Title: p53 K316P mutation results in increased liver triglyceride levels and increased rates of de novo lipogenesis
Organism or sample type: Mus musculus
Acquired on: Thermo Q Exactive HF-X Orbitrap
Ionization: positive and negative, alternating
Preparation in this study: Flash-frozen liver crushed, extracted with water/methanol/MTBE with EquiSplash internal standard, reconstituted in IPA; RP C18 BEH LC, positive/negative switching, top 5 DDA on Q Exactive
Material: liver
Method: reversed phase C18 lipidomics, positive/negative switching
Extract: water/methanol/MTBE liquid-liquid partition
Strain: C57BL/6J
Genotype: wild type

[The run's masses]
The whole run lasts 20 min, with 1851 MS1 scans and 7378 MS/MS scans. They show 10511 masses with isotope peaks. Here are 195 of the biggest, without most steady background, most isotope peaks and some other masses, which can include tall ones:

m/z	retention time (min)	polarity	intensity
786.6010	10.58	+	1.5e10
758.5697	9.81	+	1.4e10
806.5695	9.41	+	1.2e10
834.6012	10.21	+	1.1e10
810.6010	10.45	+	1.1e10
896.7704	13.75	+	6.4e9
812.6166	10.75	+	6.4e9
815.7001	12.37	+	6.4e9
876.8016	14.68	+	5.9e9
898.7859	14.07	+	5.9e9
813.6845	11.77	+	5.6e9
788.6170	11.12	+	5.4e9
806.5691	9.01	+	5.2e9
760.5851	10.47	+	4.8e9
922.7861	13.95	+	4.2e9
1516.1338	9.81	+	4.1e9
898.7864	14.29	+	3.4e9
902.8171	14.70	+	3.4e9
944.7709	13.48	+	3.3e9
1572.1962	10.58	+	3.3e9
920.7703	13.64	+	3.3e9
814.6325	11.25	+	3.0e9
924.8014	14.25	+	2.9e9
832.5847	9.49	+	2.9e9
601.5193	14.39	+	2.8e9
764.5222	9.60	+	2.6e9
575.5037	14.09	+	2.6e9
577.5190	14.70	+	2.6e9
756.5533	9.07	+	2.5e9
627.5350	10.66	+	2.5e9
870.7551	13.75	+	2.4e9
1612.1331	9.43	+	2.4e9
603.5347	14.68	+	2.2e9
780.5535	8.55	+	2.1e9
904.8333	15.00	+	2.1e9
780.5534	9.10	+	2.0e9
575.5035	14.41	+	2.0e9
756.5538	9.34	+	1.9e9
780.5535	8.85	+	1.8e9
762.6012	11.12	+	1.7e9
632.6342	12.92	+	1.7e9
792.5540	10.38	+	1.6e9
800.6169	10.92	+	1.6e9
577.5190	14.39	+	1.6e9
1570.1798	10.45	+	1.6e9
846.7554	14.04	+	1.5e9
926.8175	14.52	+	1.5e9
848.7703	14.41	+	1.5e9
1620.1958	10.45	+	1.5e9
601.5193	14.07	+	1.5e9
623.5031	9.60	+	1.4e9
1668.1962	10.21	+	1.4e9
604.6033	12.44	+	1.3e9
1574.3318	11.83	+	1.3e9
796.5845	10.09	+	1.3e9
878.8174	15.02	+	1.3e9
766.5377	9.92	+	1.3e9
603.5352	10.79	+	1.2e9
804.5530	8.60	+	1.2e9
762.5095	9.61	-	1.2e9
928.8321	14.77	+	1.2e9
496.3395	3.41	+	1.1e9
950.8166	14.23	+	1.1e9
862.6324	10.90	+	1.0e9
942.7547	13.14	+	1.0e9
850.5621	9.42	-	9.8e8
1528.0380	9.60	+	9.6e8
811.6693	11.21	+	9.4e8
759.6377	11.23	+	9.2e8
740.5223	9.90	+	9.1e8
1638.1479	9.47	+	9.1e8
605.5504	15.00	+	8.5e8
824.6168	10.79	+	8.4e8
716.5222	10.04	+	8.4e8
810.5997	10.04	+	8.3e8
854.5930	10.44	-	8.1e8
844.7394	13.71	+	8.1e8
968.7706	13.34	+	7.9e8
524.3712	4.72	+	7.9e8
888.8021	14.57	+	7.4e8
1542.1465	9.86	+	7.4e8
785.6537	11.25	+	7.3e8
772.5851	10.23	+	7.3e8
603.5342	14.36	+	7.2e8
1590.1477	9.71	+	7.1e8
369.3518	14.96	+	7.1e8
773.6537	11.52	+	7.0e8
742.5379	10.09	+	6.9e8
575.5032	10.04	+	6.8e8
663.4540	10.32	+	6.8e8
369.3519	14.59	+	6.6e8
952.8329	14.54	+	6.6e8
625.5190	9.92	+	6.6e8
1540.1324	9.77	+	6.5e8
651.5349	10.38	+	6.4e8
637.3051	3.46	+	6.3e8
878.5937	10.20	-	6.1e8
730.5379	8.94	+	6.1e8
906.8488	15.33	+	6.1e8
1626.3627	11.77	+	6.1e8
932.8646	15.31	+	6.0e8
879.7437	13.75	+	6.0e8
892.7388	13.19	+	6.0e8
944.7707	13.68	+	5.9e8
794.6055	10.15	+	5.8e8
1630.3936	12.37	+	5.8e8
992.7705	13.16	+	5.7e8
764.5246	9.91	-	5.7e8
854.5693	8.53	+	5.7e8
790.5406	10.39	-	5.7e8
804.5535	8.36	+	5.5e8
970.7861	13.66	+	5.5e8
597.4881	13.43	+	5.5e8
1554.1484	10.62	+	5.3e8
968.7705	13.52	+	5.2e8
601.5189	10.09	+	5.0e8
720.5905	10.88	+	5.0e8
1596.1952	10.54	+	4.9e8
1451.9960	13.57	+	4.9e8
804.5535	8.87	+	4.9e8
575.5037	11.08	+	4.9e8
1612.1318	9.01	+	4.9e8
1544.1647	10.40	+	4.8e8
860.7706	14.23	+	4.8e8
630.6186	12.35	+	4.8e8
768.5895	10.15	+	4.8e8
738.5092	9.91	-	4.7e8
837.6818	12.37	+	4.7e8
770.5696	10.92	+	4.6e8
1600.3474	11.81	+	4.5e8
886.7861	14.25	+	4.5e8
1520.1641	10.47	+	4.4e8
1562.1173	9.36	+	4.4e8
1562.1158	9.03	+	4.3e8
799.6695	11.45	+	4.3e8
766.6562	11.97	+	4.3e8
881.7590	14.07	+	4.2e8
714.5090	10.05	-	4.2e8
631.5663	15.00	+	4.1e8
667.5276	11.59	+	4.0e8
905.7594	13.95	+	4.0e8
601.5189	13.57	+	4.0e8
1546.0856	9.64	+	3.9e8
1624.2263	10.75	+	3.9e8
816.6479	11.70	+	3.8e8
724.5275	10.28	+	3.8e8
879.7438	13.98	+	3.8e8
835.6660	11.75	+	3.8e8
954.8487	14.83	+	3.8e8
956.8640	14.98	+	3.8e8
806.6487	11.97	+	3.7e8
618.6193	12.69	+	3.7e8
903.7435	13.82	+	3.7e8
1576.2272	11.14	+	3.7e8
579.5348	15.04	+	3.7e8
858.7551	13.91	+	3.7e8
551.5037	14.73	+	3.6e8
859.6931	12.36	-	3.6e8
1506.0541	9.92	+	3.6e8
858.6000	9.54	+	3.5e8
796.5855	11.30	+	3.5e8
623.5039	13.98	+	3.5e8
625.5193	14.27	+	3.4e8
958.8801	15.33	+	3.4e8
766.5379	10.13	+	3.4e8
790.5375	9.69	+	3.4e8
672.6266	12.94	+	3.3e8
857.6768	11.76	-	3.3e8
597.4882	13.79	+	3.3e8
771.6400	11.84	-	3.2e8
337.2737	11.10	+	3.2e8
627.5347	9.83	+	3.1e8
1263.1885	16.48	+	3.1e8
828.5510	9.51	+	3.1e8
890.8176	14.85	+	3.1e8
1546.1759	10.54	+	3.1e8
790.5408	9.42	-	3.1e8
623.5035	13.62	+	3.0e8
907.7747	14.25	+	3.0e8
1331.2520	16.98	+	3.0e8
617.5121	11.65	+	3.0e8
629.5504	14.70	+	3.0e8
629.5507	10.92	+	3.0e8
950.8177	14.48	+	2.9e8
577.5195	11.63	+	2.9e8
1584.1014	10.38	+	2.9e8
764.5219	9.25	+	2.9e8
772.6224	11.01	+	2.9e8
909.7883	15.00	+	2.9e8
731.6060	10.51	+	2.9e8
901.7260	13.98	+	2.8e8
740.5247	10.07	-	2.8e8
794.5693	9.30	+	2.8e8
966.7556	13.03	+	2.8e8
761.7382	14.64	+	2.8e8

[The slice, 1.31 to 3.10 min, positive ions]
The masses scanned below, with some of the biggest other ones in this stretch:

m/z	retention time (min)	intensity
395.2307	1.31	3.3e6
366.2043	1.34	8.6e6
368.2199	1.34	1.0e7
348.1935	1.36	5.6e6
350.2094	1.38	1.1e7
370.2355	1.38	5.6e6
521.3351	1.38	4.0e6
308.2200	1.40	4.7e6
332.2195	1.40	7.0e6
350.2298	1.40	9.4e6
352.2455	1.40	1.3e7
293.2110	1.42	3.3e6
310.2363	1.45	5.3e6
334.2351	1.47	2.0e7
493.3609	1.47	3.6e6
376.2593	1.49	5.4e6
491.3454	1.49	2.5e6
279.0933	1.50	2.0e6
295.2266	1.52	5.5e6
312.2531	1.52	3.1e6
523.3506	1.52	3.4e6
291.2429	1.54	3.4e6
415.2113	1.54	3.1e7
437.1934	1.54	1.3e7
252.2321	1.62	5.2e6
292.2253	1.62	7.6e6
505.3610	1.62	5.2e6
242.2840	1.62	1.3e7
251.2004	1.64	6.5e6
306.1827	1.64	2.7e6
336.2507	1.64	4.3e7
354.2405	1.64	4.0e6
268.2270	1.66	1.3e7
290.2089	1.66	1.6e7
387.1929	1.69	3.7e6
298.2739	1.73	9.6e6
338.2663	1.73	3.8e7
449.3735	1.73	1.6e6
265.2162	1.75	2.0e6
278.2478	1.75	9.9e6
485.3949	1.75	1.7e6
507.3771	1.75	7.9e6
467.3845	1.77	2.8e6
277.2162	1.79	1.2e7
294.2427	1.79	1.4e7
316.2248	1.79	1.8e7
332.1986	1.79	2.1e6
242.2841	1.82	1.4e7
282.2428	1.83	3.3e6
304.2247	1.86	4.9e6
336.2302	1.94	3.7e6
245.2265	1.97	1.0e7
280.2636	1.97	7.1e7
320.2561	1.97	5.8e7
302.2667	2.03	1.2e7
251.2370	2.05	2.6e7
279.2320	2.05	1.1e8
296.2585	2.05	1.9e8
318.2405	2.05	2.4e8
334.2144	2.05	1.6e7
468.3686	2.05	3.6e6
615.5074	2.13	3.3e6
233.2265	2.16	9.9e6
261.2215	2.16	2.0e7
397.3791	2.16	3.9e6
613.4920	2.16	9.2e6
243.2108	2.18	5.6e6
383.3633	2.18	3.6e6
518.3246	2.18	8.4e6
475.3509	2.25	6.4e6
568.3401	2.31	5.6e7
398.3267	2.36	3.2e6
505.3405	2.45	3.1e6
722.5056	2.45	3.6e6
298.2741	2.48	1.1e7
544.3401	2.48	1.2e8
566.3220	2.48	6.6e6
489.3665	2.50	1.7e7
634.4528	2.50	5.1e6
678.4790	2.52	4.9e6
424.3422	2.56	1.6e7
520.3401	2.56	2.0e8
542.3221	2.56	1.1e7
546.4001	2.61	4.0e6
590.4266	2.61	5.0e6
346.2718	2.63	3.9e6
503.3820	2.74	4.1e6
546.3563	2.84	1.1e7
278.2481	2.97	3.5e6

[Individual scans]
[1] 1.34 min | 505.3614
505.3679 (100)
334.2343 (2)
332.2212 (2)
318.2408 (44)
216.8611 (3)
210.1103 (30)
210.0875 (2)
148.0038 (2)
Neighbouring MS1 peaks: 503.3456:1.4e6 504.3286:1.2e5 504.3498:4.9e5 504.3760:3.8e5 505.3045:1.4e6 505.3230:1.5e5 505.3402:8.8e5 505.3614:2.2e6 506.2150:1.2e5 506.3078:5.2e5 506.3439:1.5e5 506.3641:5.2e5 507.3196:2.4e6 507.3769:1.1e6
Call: Formula candidates: C24H49N4O7+, score 0.35; C27H50N2NaO5+, score 0.16. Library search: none. The spectrum may be mixed.

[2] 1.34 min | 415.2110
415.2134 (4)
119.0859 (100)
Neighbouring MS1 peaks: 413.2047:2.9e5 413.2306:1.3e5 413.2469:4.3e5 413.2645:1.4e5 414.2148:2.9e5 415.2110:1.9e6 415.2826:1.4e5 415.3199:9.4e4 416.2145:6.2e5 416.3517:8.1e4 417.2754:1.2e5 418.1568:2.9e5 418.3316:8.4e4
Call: Tentative composition C24H31O6+. (p = 0.52).
Peaks: 415.2134 = C24H31O6+ precursor | 119.0859 = C9H11+

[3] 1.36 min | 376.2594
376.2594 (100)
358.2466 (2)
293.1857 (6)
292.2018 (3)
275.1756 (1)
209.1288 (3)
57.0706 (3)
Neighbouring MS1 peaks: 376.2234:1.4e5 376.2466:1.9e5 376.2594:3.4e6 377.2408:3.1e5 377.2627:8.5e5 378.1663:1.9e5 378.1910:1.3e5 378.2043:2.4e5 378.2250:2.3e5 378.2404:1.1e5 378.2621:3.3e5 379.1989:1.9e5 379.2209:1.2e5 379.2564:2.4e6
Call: [M+H]+ of C21H33N3O3; best candidate, uncertain: CC(C)(C)C(=O)Nc1cc(NC(=O)C(C)(C)C)cc(NC(=O)C(C)(C)C)c1. (p = 0.61).
Structure candidates for C21H33N3O3 [M+H]+, most likely first: CC(C)(C)C(=O)Nc1cc(NC(=O)C(C)(C)C)cc(NC(=O)C(C)(C)C)c1 (0.61) | N-[3,5-bis(2-methylbutanoylamino)phenyl]-2-methylbutanamide, CCC(C)C(=O)Nc1cc(NC(=O)C(C)CC)cc(NC(=O)C(C)CC)c1 (0.06) | CC(C)(C)C(=O)Nc1cccc(NC(=O)C(C)(C)C)c1NC(=O)C(C)(C)C (0.04) | none of these (0.29)
Peaks: 376.2594 = C21H34N3O3+ precursor | 293.1857 = C16H25N2O3+ | 292.2018 = C16H26N3O2+ | 275.1756 = C16H23N2O2+ | 209.1288 = C11H17N2O2+ | 57.0706 = C4H9+

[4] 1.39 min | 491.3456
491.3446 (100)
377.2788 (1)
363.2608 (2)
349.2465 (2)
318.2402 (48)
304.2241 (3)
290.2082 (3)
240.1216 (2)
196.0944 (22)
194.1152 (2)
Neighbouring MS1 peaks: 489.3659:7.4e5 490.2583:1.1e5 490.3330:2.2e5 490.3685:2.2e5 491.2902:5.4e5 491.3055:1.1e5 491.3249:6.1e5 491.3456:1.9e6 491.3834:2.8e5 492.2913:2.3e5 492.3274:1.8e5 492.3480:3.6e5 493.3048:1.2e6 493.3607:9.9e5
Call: Formula candidates: C26H48N2NaO5+, score 0.20. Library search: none.

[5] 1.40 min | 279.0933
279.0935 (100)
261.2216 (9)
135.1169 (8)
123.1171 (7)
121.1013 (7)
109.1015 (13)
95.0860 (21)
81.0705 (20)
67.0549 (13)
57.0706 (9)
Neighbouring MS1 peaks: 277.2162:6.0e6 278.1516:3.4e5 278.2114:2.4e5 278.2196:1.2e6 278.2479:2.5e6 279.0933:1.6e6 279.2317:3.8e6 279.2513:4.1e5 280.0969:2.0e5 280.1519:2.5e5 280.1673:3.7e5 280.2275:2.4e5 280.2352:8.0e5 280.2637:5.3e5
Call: Composition C18H16OP+; not identified further. The spectrum may be mixed.

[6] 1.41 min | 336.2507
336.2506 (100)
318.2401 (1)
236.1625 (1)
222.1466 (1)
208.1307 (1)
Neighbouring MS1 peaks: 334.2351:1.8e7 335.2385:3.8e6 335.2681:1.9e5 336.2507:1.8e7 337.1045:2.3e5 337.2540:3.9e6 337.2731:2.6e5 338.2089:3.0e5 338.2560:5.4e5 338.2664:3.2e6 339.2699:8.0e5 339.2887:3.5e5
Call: Tentative composition C18H35NNaO3+. (p = 0.59).
Peaks: 336.2506 = C18H35NNaO3+ precursor | 318.2401 = C18H33NNaO2+ | 236.1625 = C12H23NNaO2+ | 222.1466 = C11H21NNaO2+ | 208.1307 = C10H19NNaO2+

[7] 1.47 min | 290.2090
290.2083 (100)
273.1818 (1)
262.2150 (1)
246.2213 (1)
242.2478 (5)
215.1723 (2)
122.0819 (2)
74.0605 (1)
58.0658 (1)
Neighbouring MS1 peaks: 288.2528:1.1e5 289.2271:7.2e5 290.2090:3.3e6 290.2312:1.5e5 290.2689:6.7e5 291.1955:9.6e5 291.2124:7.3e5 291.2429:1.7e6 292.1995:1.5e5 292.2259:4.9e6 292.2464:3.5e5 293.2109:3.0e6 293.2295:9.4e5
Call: Mass differences fit CO to 262.2150. Low-mass fragments fit 122.0819 C4H12NO3+, 74.0605 C3H8NO+, 58.0658 C3H8N+. Formula: undetermined. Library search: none.

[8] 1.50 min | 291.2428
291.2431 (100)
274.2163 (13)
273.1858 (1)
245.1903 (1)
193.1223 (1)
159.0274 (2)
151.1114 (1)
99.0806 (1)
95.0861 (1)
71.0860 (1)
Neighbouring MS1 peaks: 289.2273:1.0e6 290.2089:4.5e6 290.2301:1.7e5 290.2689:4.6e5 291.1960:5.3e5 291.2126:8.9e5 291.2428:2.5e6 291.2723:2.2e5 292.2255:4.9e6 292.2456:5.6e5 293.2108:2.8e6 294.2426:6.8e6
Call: Mass differences fit NH3 to 274.2163. Formula candidates: C18H31N2O+, score 0.94. If right, neutral C18H30N2O, [M+H]+. If C18H31N2O+: fragments: 274.2163 C18H28NO+, 245.1903 C17H25O+, 151.1114 C10H15O+, 99.0806 C6H11O+, 95.0861 C7H11+, 71.0860 C5H11+. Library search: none.

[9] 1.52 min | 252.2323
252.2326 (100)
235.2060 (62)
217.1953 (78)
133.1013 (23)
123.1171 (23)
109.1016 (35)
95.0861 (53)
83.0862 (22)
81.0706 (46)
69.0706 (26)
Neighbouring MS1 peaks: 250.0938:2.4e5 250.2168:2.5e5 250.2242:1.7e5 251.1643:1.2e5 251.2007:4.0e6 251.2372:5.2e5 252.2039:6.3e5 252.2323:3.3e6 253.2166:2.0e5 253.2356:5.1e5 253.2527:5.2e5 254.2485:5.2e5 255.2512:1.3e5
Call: C16H30NO+; most likely C16H29NO as [M+H]+. No structure assigned. (p = 0.81).
Peaks: 252.2326 = C16H30NO+ precursor | 235.2060 = C16H27O+ | 217.1953 = C16H25+ | 133.1013 = C10H13+ | 123.1171 = C9H15+ | 109.1016 = C8H13+ | 95.0861 = C7H11+ | 83.0862 = C6H11+ | 81.0706 = C6H9+ | 69.0706 = C5H9+

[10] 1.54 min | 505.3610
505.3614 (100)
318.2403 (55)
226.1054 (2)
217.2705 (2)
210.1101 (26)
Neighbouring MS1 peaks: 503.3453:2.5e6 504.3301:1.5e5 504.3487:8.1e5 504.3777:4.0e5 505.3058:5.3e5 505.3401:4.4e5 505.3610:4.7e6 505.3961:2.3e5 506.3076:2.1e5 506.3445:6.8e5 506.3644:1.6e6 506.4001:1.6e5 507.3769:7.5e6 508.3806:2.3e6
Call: Tentative composition C27H50N2NaO5+. (p = 0.58).
Peaks: 505.3614 = C27H50N2NaO5+ precursor | 318.2403 = C18H33NNaO2+ | 210.1101 = C9H17NNaO3+

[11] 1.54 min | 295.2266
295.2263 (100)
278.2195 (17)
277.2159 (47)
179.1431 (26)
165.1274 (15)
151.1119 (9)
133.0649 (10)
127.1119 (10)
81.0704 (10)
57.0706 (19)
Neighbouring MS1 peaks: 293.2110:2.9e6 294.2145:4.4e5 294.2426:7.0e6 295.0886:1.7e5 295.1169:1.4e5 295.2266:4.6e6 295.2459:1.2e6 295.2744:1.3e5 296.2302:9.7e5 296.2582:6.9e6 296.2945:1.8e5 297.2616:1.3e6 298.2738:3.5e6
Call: C18H31O3+; most likely C18H30O3 as [M+H]+. No structure assigned. (p = 0.87).
Peaks: 295.2263 = C18H31O3+ precursor | 277.2159 = C18H29O2+ | 179.1431 = C12H19O+ | 165.1274 = C11H17O+ | 151.1119 = C10H15O+ | 133.0649 = C9H9O+ | 127.1119 = C8H15O+ | 81.0704 = C6H9+ | 57.0706 = C4H9+

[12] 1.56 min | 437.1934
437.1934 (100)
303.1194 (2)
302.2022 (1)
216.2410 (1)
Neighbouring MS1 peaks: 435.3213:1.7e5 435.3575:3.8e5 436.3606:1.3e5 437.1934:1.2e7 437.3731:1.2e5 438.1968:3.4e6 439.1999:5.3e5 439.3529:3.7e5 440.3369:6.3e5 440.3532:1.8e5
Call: Tentative composition C24H30NaO6+. This scan alone may not settle the call.

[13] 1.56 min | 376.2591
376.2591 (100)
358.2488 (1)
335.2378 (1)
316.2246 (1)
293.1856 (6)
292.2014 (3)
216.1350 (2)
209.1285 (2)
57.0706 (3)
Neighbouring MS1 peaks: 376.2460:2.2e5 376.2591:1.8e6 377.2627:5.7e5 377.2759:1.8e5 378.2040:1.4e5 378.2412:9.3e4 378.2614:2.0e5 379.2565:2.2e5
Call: Mass differences fit H2O to 358.2488. Low-mass fragments fit 57.0706 C4H9+. Formula: undetermined. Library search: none.

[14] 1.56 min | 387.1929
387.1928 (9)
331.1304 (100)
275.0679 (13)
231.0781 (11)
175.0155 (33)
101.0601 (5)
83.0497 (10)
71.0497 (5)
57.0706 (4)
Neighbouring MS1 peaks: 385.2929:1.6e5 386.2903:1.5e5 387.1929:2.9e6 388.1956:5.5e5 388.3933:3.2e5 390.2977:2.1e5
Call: Tentative composition C21H27N2O5+. (p = 0.75).
Peaks: 387.1928 = C21H27N2O5+ precursor | 331.1304 = C17H19N2O5+ | 275.0679 = C13H11N2O5+ | 231.0781 = C12H11N2O3+ | 101.0601 = C5H9O2+ | 83.0497 = C5H7O+ | 71.0497 = C4H7O+ | 57.0706 = C4H9+

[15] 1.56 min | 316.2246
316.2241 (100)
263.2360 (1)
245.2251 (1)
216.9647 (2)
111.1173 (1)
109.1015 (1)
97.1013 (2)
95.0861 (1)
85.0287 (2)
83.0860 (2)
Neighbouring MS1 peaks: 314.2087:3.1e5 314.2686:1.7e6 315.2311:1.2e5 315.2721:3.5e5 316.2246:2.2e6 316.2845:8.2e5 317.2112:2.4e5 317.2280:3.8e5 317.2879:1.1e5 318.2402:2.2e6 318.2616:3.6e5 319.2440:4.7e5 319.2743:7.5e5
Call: Composition C18H31NNaO2+; not identified further. This ion alone may not settle the call. (p = 0.98).
Peaks: 316.2241 = C18H31NNaO2+ precursor | 111.1173 = C8H15+ | 109.1015 = C8H13+ | 97.1013 = C7H13+ | 95.0861 = C7H11+ | 85.0287 = C4H5O2+ | 83.0860 = C6H11+

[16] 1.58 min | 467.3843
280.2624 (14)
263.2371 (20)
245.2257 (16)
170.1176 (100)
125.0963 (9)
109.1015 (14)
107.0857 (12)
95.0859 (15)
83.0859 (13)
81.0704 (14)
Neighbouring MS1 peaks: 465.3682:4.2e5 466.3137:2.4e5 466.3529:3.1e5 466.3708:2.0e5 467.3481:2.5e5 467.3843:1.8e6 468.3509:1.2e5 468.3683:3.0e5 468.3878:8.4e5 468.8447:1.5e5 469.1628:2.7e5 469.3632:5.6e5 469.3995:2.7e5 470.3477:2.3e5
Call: Formula candidates: C27H51N2O4+, score 0.65. If right, neutral C27H50N2O4, [M+H]+. If C27H51N2O4+: peaks explained: 263.2371 C18H31O+, 170.1176 C9H16NO2+, 125.0963 C8H13O+, 109.1015 C8H13+, 107.0857 C8H11+, 95.0859 C7H11+, 83.0859 C6H11+, 81.0704 C6H9+. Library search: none.

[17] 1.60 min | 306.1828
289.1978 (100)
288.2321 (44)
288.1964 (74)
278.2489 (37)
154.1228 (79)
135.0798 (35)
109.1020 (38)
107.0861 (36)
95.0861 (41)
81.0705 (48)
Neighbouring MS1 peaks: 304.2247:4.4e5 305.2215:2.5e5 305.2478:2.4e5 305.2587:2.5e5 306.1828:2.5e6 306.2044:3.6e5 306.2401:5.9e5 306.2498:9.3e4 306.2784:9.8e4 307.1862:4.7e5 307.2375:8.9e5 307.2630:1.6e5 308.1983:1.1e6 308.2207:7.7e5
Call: Composition C16H29KNO2+; not identified further. This ion alone may not settle the call.

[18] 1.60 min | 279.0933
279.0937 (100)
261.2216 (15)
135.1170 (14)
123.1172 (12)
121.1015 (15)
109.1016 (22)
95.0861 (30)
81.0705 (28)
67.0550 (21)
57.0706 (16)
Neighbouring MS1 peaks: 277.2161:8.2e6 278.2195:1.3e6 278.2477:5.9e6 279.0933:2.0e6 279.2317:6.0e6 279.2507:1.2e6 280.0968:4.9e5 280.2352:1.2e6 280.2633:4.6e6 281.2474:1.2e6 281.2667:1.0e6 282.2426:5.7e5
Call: Composition C18H16OP+; not identified further. The spectrum may be mixed.

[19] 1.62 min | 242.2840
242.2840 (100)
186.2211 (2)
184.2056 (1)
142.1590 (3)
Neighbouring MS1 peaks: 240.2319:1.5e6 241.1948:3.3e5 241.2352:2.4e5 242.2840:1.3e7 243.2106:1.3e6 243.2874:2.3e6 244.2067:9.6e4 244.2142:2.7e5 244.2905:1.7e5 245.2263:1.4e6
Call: Composition C16H36N+; not identified further. This scan alone may not settle the call.

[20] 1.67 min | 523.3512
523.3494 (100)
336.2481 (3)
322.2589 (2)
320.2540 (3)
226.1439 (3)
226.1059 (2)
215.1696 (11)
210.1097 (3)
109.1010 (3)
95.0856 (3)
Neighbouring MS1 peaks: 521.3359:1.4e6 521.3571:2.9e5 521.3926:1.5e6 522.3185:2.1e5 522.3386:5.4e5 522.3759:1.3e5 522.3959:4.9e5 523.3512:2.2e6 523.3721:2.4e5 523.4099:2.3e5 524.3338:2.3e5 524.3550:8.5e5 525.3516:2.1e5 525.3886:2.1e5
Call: Low-mass fragments fit 109.1010 C8H13+, 95.0856 C7H11+. Formula: undetermined. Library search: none.

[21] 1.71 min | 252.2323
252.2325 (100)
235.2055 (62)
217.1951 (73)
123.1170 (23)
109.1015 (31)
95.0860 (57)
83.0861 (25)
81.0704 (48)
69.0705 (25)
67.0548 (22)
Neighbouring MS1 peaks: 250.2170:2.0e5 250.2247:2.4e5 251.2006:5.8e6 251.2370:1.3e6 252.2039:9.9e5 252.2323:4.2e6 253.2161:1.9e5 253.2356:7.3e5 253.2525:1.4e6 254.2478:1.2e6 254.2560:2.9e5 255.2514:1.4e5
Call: Tentatively the lipid FA 16:2 amide (C16H29NO, [M+H]+). (p = 0.53).
Peaks: 252.2325 = C16H30NO+ precursor | 235.2055 = C16H27O+ | 217.1951 = C16H25+ | 123.1170 = C9H15+ | 109.1015 = C8H13+ | 95.0860 = C7H11+ | 83.0861 = C6H11+ | 81.0704 = C6H9+ | 69.0705 = C5H9+ | 67.0548 = C5H7+

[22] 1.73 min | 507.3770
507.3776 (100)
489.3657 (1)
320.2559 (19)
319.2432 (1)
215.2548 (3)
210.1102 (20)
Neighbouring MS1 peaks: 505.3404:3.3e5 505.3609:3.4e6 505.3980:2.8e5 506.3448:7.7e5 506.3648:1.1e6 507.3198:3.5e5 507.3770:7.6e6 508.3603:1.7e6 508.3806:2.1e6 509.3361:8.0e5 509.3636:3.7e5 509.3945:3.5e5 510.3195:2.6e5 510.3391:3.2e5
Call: Composition C27H52N2NaO5+; not identified further. This ion alone may not settle the call. (p = 0.92).
Peaks: 507.3776 = C27H52N2NaO5+ precursor | 320.2559 = C18H35NNaO2+ | 210.1102 = C9H17NNaO3+

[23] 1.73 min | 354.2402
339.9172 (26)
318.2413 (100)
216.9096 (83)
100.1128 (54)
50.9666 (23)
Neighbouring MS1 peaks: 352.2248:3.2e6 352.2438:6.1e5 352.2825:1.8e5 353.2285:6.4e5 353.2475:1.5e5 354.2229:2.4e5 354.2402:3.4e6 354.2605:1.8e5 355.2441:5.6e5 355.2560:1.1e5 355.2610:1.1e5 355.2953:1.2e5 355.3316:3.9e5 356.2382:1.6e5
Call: Tentative composition C18H37KNO3+. This ion alone may not settle the call.

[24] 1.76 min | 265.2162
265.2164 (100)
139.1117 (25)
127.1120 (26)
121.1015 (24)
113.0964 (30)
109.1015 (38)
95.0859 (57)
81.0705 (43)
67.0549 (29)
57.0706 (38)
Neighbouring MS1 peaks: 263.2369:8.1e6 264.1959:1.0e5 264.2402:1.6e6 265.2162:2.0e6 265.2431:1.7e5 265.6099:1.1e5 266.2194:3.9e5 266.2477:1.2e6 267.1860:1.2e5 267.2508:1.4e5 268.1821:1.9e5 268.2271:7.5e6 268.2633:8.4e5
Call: Composition C17H29O2+; not identified further. (p = 1.00). Class: Fatty Acyls.
Peaks: 265.2164 = C17H29O2+ precursor | 139.1117 = C9H15O+ | 127.1120 = C8H15O+ | 121.1015 = C9H13+ | 113.0964 = C7H13O+ | 109.1015 = C8H13+ | 95.0859 = C7H11+ | 81.0705 = C6H9+ | 67.0549 = C5H7+ | 57.0706 = C4H9+

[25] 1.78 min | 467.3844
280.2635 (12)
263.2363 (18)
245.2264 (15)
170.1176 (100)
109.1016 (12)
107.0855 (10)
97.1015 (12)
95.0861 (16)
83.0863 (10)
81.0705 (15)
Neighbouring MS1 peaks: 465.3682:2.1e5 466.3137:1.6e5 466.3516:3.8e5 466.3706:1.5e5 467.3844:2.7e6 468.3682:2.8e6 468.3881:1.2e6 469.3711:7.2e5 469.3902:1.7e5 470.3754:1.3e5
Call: Tentative composition C27H51N2O4+. This ion alone may not settle the call. (p = 0.87).
Peaks: 280.2635 = C18H34NO+ | 245.2264 = C18H29+ | 170.1176 = C9H16NO2+ | 109.1016 = C8H13+ | 107.0855 = C8H11+ | 97.1015 = C7H13+ | 95.0861 = C7H11+ | 83.0863 = C6H11+ | 81.0705 = C6H9+

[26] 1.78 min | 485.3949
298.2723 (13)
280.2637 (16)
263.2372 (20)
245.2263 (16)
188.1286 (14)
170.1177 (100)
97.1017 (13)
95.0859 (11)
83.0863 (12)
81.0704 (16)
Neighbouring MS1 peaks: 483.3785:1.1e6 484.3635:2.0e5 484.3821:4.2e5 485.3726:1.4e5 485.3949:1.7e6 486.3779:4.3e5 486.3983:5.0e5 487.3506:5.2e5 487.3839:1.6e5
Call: Composition C27H53N2O5+; not identified further. (p = 0.94).
Peaks: 280.2637 = C18H34NO+ | 263.2372 = C18H31O+ | 245.2263 = C18H29+ | 188.1286 = C9H18NO3+ | 170.1177 = C9H16NO2+ | 97.1017 = C7H13+ | 95.0859 = C7H11+ | 83.0863 = C6H11+ | 81.0704 = C6H9+

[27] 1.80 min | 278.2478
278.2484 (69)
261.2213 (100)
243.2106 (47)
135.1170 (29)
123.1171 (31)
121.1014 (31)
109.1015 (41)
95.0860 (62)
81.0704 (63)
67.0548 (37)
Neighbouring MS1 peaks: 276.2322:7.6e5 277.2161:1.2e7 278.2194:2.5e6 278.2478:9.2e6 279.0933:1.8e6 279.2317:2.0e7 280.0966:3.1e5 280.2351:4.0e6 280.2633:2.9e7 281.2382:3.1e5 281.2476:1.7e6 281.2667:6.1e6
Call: Composition C18H32NO+; not identified further. (p = 0.96).
Peaks: 278.2484 = C18H32NO+ precursor | 261.2213 = C18H29O+ | 243.2106 = C18H27+ | 135.1170 = C10H15+ | 123.1171 = C9H15+ | 121.1014 = C9H13+ | 109.1015 = C8H13+ | 95.0860 = C7H11+ | 81.0704 = C6H9+ | 67.0548 = C5H7+

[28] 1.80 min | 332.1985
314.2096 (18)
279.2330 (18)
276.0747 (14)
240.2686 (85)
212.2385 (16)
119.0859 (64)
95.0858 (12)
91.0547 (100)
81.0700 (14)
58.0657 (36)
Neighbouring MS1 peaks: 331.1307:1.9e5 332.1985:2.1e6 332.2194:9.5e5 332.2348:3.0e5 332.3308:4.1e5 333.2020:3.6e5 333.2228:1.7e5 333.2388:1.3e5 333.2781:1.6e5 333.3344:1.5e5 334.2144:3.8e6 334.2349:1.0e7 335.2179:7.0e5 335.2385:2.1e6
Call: This mass peaks at the same time as that of scan 15, and the two masses fit one molecule, C18H31NO2, as [M+Na]+ there and [M+K]+ here. That would make the ion C18H31KNO2+.
Peaks: 279.2330 = C18H31O2+ | 212.2385 = C14H30N+ | 119.0859 = C9H11+ | 95.0858 = C7H11+ | 91.0547 = C7H7+ | 81.0700 = C6H9+ | 58.0657 = C3H8N+

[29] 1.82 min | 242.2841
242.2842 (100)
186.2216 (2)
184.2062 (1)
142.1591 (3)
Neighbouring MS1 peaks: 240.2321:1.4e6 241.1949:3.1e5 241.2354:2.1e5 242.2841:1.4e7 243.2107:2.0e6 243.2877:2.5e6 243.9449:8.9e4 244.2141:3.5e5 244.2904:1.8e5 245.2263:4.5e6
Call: [M]+ of C16H36N; probably Tetrabutylammonium, CCCC[N+](CCCC)(CCCC)CCCC or a near isomer. (p = 0.88). Class: Organonitrogen compounds.
Structure candidates for C16H36N [M]+, most likely first: Tetrabutylammonium, CCCC[N+](CCCC)(CCCC)CCCC (0.48) | none of these (0.52)
Peaks: 242.2842 = C16H36N+ precursor | 186.2216 = C12H28N+ | 184.2062 = C12H26N+ | 142.1591 = C9H20N+

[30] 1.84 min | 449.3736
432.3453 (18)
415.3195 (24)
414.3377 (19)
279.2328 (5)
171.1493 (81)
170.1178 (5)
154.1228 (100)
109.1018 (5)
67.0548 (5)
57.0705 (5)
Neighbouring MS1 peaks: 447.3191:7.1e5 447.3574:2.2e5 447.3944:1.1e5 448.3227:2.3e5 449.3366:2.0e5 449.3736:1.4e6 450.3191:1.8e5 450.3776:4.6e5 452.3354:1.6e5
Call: Tentative composition C27H49N2O3+. (p = 0.81).
Peaks: 414.3377 = C27H44NO2+ | 279.2328 = C18H31O2+ | 171.1493 = C9H19N2O+ | 170.1178 = C9H16NO2+ | 154.1228 = C9H16NO+ | 109.1018 = C8H13+ | 67.0548 = C5H7+ | 57.0705 = C4H9+

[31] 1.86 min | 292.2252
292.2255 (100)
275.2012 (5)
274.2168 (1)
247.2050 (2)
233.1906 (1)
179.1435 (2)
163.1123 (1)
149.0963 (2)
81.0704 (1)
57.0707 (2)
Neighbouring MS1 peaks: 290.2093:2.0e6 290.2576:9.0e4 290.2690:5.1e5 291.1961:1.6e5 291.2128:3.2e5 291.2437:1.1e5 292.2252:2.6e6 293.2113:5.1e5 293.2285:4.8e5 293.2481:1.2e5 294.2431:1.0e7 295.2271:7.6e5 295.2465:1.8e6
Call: Mass differences fit CH3NO to 247.2050. Low-mass fragments fit 81.0704 C6H9+, 57.0707 C4H9+. Formula: undetermined. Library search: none.

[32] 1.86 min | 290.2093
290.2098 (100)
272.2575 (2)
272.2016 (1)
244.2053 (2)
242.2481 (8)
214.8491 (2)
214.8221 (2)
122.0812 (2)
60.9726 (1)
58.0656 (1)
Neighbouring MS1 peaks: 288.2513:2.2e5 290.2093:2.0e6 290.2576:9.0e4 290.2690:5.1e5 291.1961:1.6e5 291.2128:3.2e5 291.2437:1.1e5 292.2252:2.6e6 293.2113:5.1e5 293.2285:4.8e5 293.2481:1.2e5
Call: This mass peaks at the same time as that of scan 17, and together they fit one molecule, C16H29NO2, as [M+K]+ there and [M+Na]+ here. That would make the ion C16H29NNaO2+.

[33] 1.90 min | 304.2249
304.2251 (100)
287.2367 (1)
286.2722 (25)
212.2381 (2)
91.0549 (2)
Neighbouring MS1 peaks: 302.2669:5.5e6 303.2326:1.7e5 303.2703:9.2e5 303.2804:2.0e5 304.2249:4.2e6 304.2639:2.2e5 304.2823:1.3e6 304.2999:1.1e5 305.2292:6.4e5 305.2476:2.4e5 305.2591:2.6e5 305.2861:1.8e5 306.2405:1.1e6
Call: Composition C17H31NNaO2+; not identified further. This ion alone may not settle the call.

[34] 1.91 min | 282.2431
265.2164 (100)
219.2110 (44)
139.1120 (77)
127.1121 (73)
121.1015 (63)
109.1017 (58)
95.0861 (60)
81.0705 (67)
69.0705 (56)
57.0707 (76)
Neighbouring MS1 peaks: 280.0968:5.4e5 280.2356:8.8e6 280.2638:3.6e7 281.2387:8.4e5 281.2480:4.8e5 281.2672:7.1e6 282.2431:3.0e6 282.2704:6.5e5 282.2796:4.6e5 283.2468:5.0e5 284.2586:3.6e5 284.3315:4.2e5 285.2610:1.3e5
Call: Composition C17H32NO2+; not identified further. (p = 0.95).
Peaks: 265.2164 = C17H29O2+ | 219.2110 = C16H27+ | 139.1120 = C9H15O+ | 127.1121 = C8H15O+ | 121.1015 = C9H13+ | 109.1017 = C8H13+ | 95.0861 = C7H11+ | 81.0705 = C6H9+ | 69.0705 = C5H9+ | 57.0707 = C4H9+

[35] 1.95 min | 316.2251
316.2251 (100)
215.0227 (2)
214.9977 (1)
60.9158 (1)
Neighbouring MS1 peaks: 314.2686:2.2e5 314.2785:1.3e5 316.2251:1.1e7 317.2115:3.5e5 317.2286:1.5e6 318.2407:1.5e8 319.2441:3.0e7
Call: Composition C18H31NNaO2+; not identified further. This ion alone may not settle the call.

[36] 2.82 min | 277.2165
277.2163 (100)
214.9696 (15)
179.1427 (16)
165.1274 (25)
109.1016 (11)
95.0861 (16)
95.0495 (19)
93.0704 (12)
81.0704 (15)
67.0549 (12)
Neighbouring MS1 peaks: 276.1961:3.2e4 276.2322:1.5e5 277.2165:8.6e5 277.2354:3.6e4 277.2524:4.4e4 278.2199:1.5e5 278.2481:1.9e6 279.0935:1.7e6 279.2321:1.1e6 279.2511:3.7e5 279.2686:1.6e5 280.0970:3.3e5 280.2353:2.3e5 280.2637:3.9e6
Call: Composition C18H29O2+; not identified further. (p = 1.00).
Peaks: 277.2163 = C18H29O2+ precursor | 179.1427 = C12H19O+ | 165.1274 = C11H17O+ | 109.1016 = C8H13+ | 95.0861 = C7H11+ | 95.0495 = C6H7O+ | 93.0704 = C7H9+ | 81.0704 = C6H9+ | 67.0549 = C5H7+

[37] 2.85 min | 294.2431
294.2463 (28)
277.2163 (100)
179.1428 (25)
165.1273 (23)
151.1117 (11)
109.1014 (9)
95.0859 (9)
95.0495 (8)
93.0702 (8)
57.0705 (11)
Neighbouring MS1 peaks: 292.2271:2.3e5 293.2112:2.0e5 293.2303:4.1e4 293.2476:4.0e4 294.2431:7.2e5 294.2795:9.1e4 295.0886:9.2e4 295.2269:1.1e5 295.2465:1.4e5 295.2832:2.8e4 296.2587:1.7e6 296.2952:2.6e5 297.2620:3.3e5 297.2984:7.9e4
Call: This mass peaks at the same time as that of scan 15, and together they fit one molecule, C18H31NO2, as [M+Na]+ there and [M+H]+ here. That would make the ion C18H32NO2+.
Peaks: 294.2463 = C18H32NO2+ precursor | 277.2163 = C18H29O2+ | 179.1428 = C12H19O+ | 165.1273 = C11H17O+ | 151.1117 = C10H15O+ | 109.1014 = C8H13+ | 95.0859 = C7H11+ | 95.0495 = C6H7O+ | 93.0702 = C7H9+ | 57.0705 = C4H9+

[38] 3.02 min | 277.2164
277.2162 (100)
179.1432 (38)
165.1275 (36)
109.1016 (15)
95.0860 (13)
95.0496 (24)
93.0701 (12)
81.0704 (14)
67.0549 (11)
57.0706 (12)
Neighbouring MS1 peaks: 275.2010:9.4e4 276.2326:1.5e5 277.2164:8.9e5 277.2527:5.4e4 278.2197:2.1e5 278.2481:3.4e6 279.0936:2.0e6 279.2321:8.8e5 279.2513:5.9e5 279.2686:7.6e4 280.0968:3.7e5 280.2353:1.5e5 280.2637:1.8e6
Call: Composition C18H29O2+; not identified further. (p = 1.00).
Peaks: 277.2162 = C18H29O2+ precursor | 179.1432 = C12H19O+ | 165.1275 = C11H17O+ | 109.1016 = C8H13+ | 95.0860 = C7H11+ | 95.0496 = C6H7O+ | 93.0701 = C7H9+ | 81.0704 = C6H9+ | 67.0549 = C5H7+ | 57.0706 = C4H9+

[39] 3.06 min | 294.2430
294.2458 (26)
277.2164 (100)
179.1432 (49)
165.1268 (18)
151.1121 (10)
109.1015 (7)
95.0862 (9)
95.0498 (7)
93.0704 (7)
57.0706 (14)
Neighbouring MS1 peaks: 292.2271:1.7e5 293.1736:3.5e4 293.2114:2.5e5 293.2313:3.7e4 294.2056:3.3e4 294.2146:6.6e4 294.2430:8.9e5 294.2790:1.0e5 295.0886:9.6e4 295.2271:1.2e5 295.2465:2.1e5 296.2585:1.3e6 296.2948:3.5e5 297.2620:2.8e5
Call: This mass peaks at the same time as that of scan 15, and together they fit one molecule, C18H31NO2, as [M+Na]+ there and [M+H]+ here. The ion is then C18H32NO2+.
Peaks: 294.2458 = C18H32NO2+ precursor | 277.2164 = C18H29O2+ | 179.1432 = C12H19O+ | 151.1121 = C10H15O+ | 109.1015 = C8H13+ | 95.0862 = C7H11+ | 95.0498 = C6H7O+ | 93.0704 = C7H9+ | 57.0706 = C4H9+

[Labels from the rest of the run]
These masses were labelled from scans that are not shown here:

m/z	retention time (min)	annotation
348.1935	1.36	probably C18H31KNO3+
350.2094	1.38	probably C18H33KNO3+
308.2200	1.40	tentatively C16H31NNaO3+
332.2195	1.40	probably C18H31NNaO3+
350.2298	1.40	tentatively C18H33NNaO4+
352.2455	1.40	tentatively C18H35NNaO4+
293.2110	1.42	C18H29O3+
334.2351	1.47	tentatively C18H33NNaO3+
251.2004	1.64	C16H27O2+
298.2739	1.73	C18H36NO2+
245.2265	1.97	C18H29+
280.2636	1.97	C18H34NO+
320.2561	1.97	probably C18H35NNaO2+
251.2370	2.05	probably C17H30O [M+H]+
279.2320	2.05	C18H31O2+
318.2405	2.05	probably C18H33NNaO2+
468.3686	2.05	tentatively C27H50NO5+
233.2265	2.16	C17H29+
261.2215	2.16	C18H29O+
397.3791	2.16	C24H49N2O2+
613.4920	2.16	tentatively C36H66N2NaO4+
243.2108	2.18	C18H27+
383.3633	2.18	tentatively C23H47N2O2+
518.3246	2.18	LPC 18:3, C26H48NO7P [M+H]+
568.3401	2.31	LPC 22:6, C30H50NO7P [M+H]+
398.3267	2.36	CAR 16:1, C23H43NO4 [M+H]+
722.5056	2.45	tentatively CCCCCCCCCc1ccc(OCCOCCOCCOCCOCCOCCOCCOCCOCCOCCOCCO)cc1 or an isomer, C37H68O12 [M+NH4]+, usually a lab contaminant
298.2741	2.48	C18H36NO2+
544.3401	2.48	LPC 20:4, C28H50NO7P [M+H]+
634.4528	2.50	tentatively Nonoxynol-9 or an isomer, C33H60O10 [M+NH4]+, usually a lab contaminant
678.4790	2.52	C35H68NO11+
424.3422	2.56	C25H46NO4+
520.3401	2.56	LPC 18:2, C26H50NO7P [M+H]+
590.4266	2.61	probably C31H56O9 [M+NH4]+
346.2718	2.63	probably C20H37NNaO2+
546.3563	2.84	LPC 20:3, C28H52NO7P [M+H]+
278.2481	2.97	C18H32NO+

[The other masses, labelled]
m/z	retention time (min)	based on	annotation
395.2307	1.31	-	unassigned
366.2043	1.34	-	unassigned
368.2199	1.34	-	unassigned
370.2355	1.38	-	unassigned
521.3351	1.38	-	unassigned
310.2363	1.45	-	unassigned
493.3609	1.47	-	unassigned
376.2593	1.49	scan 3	tentatively CC(C)(C)C(=O)Nc1cc(NC(=O)C(C)(C)C)cc(NC(=O)C(C)(C)C)c1, C21H33N3O3 [M+H]+, usually a lab contaminant
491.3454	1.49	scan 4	unassigned
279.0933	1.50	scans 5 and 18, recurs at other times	probably C18H16OP+ (the spectrum may be mixed) (perhaps background, or a peak's tail)
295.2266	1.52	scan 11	probably C18H30O3 [M+H]+
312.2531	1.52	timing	probably [M+NH4]+ of the molecule that gives 295.2266 (C18H30O3)
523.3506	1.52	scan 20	unassigned
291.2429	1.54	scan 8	unassigned
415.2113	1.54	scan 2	tentatively C24H31O6+
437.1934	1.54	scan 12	tentatively C24H30NaO6+
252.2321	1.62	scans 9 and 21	tentatively FA 16:2 amide, C16H29NO [M+H]+
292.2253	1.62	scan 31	unassigned
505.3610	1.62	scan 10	tentatively C27H50N2NaO5+
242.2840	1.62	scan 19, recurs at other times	probably C16H36N+ (perhaps background, or a peak's tail)
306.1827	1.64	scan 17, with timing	probably [M+K]+ of the molecule that gives 290.2089 (C16H29NO2)
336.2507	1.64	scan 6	tentatively C18H35NNaO3+
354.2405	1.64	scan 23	tentatively C18H37KNO3+
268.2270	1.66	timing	probably [M+H]+ of the molecule that gives 290.2089 (C16H29NO2)
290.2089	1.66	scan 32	probably C16H29NNaO2+, which with 268.2270 and 306.1827 fits [M+Na]+ of C16H29NO2
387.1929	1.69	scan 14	tentatively C21H27N2O5+
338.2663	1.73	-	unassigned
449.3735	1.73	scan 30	tentatively C27H49N2O3+
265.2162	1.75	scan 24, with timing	probably [M+H-NH3]+ of the molecule that gives 282.2428 (C17H31NO2)
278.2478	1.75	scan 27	C18H32NO+
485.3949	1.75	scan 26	C27H53N2O5+, which with 507.3771 and 467.3845 fits [M+H]+ of C27H52N2O5
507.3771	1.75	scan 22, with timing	probably [M+Na]+ of the molecule that gives 485.3949 (C27H52N2O5)
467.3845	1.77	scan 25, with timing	probably [M+H-H2O]+ of the molecule that gives 485.3949 (C27H52N2O5)
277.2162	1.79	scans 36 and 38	C18H29O2+
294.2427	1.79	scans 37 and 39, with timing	probably [M+H]+ of the molecule that gives 316.2248 (C18H31NO2)
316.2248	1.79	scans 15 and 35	probably C18H31NNaO2+, which with 294.2427 and 332.1986 fits [M+Na]+ of C18H31NO2
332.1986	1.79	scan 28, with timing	probably [M+K]+ of the molecule that gives 316.2248 (C18H31NO2)
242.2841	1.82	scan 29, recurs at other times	likely Tetrabutylammonium or an isomer, C16H36N [M]+, usually a lab contaminant (perhaps background, or a peak's tail)
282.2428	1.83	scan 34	C17H32NO2+, which with 304.2247 and 265.2162 fits [M+H]+ of C17H31NO2
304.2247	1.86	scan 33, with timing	probably [M+Na]+ of the molecule that gives 282.2428 (C17H31NO2)
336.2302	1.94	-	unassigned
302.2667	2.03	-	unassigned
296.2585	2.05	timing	probably [M+H]+ of the molecule that gives 318.2405 (C18H33NO2)
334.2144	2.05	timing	probably [M+K]+ of the molecule that gives 318.2405 (C18H33NO2)
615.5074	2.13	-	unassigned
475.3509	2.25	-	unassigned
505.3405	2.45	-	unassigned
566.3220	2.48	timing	probably [M+Na]+ of the molecule that gives 544.3401 (LPC 20:4)
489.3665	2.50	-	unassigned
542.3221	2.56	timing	probably [M+Na]+ of the molecule that gives 520.3401 (LPC 18:2)
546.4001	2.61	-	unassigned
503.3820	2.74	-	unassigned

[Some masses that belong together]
- At 1.52 min, 2 masses probably come from one molecule, C18H30O3: 295.2266 [M+H]+ and 312.2531 [M+NH4]+.
- At 1.66 min, 3 masses probably come from one molecule, C16H29NO2: 290.2089 [M+Na]+, 268.2270 [M+H]+ and 306.1827 [M+K]+.
- At 1.75 min, 3 masses probably come from one molecule, C27H52N2O5: 485.3949 [M+H]+, 507.3771 [M+Na]+ and 467.3845 [M+H-H2O]+.
- At 1.79 min, 3 masses probably come from one molecule, C18H31NO2: 316.2248 [M+Na]+, 294.2427 [M+H]+ and 332.1986 [M+K]+.
- At 1.83 min, 3 masses probably come from one molecule, C17H31NO2: 282.2428 [M+H]+, 304.2247 [M+Na]+ and 265.2162 [M+H-NH3]+.
- At 2.05 min, 3 masses probably come from one molecule, C18H33NO2: 318.2405 [M+Na]+, 296.2585 [M+H]+ and 334.2144 [M+K]+.
- At 2.48 min, 2 masses probably come from one molecule, LPC 20:4 (C28H50NO7P): 544.3401 [M+H]+ and 566.3220 [M+Na]+.
- At 2.56 min, 2 masses probably come from one molecule, LPC 18:2 (C26H50NO7P): 520.3401 [M+H]+ and 542.3221 [M+Na]+.